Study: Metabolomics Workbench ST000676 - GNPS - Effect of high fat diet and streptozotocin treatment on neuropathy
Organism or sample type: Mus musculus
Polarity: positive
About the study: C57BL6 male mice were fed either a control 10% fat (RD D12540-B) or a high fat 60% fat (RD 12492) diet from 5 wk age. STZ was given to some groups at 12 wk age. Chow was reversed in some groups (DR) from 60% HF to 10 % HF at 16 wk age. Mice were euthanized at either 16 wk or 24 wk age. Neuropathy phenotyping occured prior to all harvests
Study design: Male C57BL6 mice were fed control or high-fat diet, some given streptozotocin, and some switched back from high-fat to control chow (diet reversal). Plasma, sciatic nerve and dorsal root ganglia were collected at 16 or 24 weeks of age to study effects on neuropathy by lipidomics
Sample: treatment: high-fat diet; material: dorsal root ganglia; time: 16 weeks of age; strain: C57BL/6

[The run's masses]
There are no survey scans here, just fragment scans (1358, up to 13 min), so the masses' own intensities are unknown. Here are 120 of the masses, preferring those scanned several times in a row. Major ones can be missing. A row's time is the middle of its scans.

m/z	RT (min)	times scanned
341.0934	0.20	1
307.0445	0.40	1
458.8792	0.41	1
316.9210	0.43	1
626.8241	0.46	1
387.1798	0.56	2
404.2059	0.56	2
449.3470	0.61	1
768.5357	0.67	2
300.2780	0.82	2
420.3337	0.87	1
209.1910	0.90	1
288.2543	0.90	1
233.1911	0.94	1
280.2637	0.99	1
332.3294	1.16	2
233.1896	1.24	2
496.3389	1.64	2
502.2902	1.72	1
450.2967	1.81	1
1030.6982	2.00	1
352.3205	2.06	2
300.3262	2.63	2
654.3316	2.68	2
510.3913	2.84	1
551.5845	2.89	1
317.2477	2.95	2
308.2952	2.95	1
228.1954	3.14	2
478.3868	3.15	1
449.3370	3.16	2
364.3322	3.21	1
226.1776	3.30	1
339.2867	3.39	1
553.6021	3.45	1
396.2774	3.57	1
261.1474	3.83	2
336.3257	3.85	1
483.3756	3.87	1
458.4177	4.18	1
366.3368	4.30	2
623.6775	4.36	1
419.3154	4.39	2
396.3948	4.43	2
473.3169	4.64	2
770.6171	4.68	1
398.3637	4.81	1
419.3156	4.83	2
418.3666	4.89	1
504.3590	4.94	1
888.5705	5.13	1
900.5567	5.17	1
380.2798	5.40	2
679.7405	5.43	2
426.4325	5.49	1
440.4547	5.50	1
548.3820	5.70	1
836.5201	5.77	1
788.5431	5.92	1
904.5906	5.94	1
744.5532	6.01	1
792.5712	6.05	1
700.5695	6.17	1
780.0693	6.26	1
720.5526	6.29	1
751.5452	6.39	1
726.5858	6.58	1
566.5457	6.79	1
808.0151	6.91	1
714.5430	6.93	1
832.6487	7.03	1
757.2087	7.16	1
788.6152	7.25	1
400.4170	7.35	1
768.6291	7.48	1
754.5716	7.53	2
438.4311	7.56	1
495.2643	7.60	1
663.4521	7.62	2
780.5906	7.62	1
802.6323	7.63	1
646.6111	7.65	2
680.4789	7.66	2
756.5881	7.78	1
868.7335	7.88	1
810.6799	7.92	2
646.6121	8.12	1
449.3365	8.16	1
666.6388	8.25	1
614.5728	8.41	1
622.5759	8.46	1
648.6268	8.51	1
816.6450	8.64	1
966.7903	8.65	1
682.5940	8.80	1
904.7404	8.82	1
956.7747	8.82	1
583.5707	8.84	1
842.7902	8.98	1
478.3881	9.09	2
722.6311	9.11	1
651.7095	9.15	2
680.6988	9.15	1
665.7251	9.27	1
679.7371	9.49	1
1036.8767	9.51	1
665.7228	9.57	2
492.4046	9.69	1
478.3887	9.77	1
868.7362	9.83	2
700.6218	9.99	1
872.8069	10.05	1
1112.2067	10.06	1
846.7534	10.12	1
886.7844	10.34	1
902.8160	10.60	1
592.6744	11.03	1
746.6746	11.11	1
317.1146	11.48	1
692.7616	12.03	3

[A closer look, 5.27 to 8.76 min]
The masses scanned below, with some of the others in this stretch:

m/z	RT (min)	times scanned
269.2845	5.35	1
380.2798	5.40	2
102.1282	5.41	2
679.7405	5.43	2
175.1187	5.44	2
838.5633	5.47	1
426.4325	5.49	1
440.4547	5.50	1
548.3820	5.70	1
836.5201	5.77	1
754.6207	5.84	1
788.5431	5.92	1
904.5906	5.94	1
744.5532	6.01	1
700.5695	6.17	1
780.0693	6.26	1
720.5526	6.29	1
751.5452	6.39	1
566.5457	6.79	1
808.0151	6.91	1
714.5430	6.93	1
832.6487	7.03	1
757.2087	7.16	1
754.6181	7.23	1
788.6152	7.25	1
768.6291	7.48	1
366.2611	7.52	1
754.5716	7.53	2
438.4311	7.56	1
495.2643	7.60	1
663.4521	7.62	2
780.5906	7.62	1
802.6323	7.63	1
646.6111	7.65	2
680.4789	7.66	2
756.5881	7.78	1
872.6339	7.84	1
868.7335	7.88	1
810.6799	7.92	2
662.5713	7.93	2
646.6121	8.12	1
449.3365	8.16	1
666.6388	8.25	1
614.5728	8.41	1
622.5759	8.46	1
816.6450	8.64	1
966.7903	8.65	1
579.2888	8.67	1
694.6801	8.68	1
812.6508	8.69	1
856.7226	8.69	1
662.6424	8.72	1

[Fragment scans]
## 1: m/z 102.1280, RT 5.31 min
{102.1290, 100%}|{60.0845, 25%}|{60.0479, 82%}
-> Ion formula probably C6H16N+.

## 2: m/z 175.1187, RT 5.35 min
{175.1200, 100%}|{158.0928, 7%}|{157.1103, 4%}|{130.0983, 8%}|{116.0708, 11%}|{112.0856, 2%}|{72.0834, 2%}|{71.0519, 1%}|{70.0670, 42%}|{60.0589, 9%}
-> Level 2: Arginine | C6H14N4O2 | [M+H]+ | N=C(N)NCCCC(N)C(=O)O. Compound class: Organic acids and derivatives > Carboxylic acids and derivatives.
Fragment ions: 175.1200 = precursor; 158.0928 = C6H12N3O2+; 130.0983 = C5H12N3O+; 116.0708 = C5H10NO2+ (*CCCC(N)C(=O)O); 112.0856 = C5H10N3+

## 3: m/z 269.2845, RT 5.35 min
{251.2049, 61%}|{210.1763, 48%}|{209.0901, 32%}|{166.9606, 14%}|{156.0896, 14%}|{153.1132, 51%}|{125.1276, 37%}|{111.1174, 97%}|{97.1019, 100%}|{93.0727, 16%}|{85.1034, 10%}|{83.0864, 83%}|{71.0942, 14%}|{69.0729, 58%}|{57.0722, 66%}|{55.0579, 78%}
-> Ion C18H37O+, likely [M+H]+ of C18H36O; structure open.

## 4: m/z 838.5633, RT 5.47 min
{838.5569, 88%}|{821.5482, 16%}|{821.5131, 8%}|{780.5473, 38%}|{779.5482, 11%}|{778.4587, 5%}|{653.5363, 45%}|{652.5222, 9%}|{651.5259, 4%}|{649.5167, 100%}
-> Composition C46H81NO10P+; not identified further. Estimated probability 0.97. Class: Glycerophospholipids.
Fragment ions: 838.5569 = precursor; 780.5473 = C44H79NO8P+; 653.5363 = C39H73O7+

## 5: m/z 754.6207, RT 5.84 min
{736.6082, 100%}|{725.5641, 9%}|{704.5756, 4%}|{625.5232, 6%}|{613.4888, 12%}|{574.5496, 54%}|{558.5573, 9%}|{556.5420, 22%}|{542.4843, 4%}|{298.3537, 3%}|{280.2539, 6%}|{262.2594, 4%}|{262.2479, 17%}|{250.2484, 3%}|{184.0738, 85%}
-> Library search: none. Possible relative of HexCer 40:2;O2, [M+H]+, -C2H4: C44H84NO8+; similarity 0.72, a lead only. No formula scored well. Precursor loses H2O to 736.6082.

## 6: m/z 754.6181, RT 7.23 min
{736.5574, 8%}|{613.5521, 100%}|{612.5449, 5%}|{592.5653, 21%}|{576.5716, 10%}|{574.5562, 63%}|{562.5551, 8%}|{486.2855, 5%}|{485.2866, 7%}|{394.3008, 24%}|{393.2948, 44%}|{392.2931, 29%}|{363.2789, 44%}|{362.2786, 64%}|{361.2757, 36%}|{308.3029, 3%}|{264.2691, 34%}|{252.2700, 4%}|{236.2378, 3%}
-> Fragments are those of a hexosylceramide. Mass fits HexCer 18:1;O2/20:1, C44H83NO8, as [M+H]+. Double-bond positions are not determined.
Fragment ions: 613.5521 = C41H73O3+; 592.5653 = C38H74NO3+; 576.5716 = C38H74NO2+; 574.5562 = C38H72NO2+; 562.5551 = C37H72NO2+; 392.2931 = C27H38NO+; 363.2789 = C22H37NO3+•; 362.2786 = C23H38O3+•; 264.2691 = C18H34N+; 252.2700 = C17H34N+

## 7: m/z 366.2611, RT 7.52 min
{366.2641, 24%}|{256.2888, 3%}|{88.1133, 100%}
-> Ion formula probably C21H36NO4+. A better scan would help confirm this.

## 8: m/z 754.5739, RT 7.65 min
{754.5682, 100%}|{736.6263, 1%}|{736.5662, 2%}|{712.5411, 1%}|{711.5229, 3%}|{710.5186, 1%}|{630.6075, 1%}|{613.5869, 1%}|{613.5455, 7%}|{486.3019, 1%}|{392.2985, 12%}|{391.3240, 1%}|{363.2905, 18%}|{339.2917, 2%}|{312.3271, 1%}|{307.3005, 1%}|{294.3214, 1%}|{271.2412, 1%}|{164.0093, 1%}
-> Composition C43H81NO7P+; not identified further. Estimated probability 1.00. Class: Glycerophospholipids.
Fragment ions: 754.5682 = precursor; 736.5662 = C43H79NO6P+; 711.5229 = C40H74NO7P+•; 363.2905 = C23H39O3+; 307.3005 = C21H39O+; 271.2412 = C20H31+

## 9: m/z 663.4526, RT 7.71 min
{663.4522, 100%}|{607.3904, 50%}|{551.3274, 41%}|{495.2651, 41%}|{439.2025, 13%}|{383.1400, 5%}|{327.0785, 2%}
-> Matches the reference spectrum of Tris(2,4-di-tert-butylphenyl)phosphate. Formula C42H63O4P, ion [M+H]+, structure CC(C)(C)c1ccc(OP(=O)(Oc2ccc(C(C)(C)C)cc2C(C)(C)C)Oc2ccc(C(C)(C)C)cc2C(C)(C)C)c(C(C)(C)C)c1. (Organic acids and derivatives / Organic phosphoric acids and derivatives).
Fragment ions: 663.4522 = precursor; 607.3904 = C38H56O4P+; 551.3274 = C34H48O4P+; 495.2651 = C30H40O4P+; 439.2025 = C26H32O4P+; 383.1400 = C22H24O4P+

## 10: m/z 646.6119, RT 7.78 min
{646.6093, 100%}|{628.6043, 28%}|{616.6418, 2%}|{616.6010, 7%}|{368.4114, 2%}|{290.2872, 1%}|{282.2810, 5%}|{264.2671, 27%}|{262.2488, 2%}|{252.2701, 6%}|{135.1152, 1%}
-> Fragments are those of a ceramide. Mass fits Cer 18:1;O2/24:2, C42H79NO3, as [M+H]+.
Fragment ions: 646.6093 = precursor; 628.6043 = C42H78NO2+; 616.6010 = C41H78NO2+; 264.2671 = C18H34N+; 252.2701 = C17H34N+

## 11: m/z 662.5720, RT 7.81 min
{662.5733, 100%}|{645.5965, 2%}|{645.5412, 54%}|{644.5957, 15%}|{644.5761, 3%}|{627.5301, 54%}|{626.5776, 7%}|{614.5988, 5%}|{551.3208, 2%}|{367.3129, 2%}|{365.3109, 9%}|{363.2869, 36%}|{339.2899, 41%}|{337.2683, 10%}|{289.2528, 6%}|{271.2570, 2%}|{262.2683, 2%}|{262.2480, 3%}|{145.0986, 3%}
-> DG 18:1_20:3, C41H72O5, [M+NH4]+; diacylglycerol by its class-specific fragments.
Fragment ions: 662.5733 = precursor; 645.5412 = C41H73O5+; 627.5301 = C41H71O4+; 363.2869 = C23H39O3+; 339.2899 = C21H39O3+; 289.2528 = C20H33O+

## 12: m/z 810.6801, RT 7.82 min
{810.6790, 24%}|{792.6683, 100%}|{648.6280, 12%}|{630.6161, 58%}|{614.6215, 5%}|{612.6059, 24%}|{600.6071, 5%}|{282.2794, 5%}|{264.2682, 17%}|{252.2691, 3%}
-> Composition C48H92NO8+; not identified further. Estimated probability 1.00. Class: Sphingolipids.
Fragment ions: 810.6790 = precursor; 792.6683 = C48H90NO7+; 648.6280 = C42H82NO3+; 630.6161 = C42H80NO2+; 614.6215 = C42H80NO+; 612.6059 = C42H78NO+; 600.6071 = C41H78NO+; 282.2794 = C18H36NO+; 264.2682 = C18H34N+

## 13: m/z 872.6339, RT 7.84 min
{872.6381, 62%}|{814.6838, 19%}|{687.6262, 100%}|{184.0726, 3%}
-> Lipid: PS 42:2 (C48H90NO10P, [M+H]+).
Fragment ions: 872.6381 = precursor; 687.6262 = C45H83O4+

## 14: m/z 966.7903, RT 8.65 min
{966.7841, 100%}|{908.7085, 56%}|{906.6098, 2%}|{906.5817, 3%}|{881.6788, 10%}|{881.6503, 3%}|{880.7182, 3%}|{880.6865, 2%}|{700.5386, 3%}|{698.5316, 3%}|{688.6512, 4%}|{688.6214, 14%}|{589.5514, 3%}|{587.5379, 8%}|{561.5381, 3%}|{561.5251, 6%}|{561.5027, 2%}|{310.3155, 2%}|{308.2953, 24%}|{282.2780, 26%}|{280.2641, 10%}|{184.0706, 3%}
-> Ion C57H109NO8P+, likely [M+H]+ of C57H108NO8P; structure open. A better scan would help confirm this. Estimated probability 0.71.
Fragment ions: 966.7841 = precursor; 908.7085 = C53H99NO8P+; 880.7182 = C52H99NO7P+; 688.6214 = C44H82NO4+; 589.5514 = C39H73O3+; 587.5379 = C39H71O3+; 561.5381 = C34H74O3P+; 561.5251 = C37H69O3+; 308.2953 = C20H38NO+; 282.2780 = C18H36NO+; 280.2641 = C18H34NO+

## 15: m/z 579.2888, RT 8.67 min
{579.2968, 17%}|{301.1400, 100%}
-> Ion formula probably C32H44NaO8+. A better scan would help confirm this. Estimated probability 0.88.
Fragment ions: 579.2968 = precursor; 301.1400 = C16H22NaO4+

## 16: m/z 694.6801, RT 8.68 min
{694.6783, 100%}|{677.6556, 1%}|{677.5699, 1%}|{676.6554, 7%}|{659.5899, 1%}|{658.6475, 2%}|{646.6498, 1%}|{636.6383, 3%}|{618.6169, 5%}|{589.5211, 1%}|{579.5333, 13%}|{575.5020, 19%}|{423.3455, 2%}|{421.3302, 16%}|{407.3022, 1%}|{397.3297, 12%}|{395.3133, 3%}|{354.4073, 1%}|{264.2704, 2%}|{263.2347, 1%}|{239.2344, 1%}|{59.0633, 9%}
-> Reads as inorganic or metal-containing ion. A better scan would help confirm this. Estimated probability 0.77.

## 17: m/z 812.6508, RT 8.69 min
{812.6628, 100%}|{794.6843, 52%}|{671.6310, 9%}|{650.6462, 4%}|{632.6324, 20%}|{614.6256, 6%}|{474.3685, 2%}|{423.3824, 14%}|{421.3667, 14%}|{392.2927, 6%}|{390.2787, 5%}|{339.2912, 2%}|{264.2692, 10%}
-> Composition C47H91NO7P+; not identified further. Estimated probability 0.93. Class: Glycerophospholipids.
Fragment ions: 671.6310 = C45H83O3+; 650.6462 = C42H84NO3+; 632.6324 = C42H82NO2+; 614.6256 = C42H80NO+; 423.3824 = C27H51O3+; 421.3667 = C27H49O3+; 264.2692 = C18H34N+

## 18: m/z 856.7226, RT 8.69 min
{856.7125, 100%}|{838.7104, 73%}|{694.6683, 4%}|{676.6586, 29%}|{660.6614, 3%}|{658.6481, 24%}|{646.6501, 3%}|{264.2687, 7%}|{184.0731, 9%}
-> Tentatively the lipid HexCer 44:1;O3 (C50H97NO9, [M+H]+). Estimated probability 0.50.
Fragment ions: 856.7125 = precursor; 838.7104 = C50H96NO8+; 694.6683 = C44H88NO4+; 676.6586 = C44H86NO3+; 660.6614 = C44H86NO2+; 658.6481 = C44H84NO2+; 646.6501 = C43H84NO2+; 264.2687 = C18H34N+

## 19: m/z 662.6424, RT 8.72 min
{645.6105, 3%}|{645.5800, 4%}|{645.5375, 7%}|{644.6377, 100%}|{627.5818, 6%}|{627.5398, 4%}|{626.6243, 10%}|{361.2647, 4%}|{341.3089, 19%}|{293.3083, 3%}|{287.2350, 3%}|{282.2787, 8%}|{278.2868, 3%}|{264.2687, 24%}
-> Tentatively the lipid Cer 43:2;O2 (C43H83NO3, [M+H]+). Estimated probability 0.54.
Fragment ions: 644.6377 = C43H82NO2+; 626.6243 = C43H80NO+; 341.3089 = C24H39N+•; 282.2787 = C18H36NO+; 264.2687 = C18H34N+

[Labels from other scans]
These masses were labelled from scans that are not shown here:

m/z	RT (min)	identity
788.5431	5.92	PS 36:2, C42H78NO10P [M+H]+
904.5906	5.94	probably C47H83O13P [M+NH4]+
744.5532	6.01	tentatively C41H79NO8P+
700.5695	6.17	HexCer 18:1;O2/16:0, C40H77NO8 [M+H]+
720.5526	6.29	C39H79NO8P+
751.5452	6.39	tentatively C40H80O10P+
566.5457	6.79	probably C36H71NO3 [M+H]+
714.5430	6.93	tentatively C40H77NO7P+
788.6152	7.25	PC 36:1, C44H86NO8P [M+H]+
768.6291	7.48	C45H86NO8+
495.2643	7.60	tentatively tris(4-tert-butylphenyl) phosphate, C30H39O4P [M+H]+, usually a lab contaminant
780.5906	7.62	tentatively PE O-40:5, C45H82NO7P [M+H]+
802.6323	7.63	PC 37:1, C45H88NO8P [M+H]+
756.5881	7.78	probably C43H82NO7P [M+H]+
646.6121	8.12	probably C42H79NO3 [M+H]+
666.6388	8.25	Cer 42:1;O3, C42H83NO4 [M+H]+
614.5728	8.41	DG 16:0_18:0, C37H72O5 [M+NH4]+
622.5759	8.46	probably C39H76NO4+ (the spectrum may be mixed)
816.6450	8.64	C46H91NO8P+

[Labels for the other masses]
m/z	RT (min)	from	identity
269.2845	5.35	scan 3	probably C18H36O [M+H]+
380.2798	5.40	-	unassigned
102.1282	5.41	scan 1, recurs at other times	tentatively C6H16N+ (perhaps background, or a peak's tail)
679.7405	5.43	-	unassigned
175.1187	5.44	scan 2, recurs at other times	putatively Arginine, C6H14N4O2 [M+H]+ (perhaps background, or a peak's tail)
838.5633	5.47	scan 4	C46H81NO10P+
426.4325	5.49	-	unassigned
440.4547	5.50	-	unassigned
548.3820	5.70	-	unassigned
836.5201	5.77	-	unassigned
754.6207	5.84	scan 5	unassigned
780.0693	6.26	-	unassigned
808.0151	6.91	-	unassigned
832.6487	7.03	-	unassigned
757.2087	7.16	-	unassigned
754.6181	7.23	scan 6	HexCer 18:1;O2/20:1, C44H83NO8 [M+H]+
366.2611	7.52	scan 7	tentatively C21H36NO4+
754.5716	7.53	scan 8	C43H81NO7P+
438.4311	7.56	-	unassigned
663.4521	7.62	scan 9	putatively Tris(2,4-di-tert-butylphenyl)phosphate, C42H63O4P [M+H]+, usually a lab contaminant
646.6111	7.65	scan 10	Cer 18:1;O2/24:2, C42H79NO3 [M+H]+
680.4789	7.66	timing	probably [M+NH4]+ of the molecule that gives 663.4521 (putatively Tris(2,4-di-tert-butylphenyl)phosphate), usually a lab contaminant
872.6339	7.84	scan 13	PS 42:2, C48H90NO10P [M+H]+
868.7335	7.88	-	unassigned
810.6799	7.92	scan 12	C48H92NO8+
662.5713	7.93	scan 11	DG 18:1_20:3, C41H72O5 [M+NH4]+
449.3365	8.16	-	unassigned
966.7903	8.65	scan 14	probably C57H108NO8P [M+H]+
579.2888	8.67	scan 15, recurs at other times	tentatively C32H44NaO8+ (perhaps background, or a peak's tail)
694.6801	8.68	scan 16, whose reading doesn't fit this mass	unassigned
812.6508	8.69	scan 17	C47H91NO7P+
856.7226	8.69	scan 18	tentatively HexCer 44:1;O3, C50H97NO9 [M+H]+
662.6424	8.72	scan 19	tentatively Cer 43:2;O2, C43H83NO3 [M+H]+

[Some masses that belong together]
- At 7.62 min, 2 masses probably come from one molecule, putatively Tris(2,4-di-tert-butylphenyl)phosphate (C42H63O4P), usually a lab contaminant: 663.4521 [M+H]+ and 680.4789 [M+NH4]+.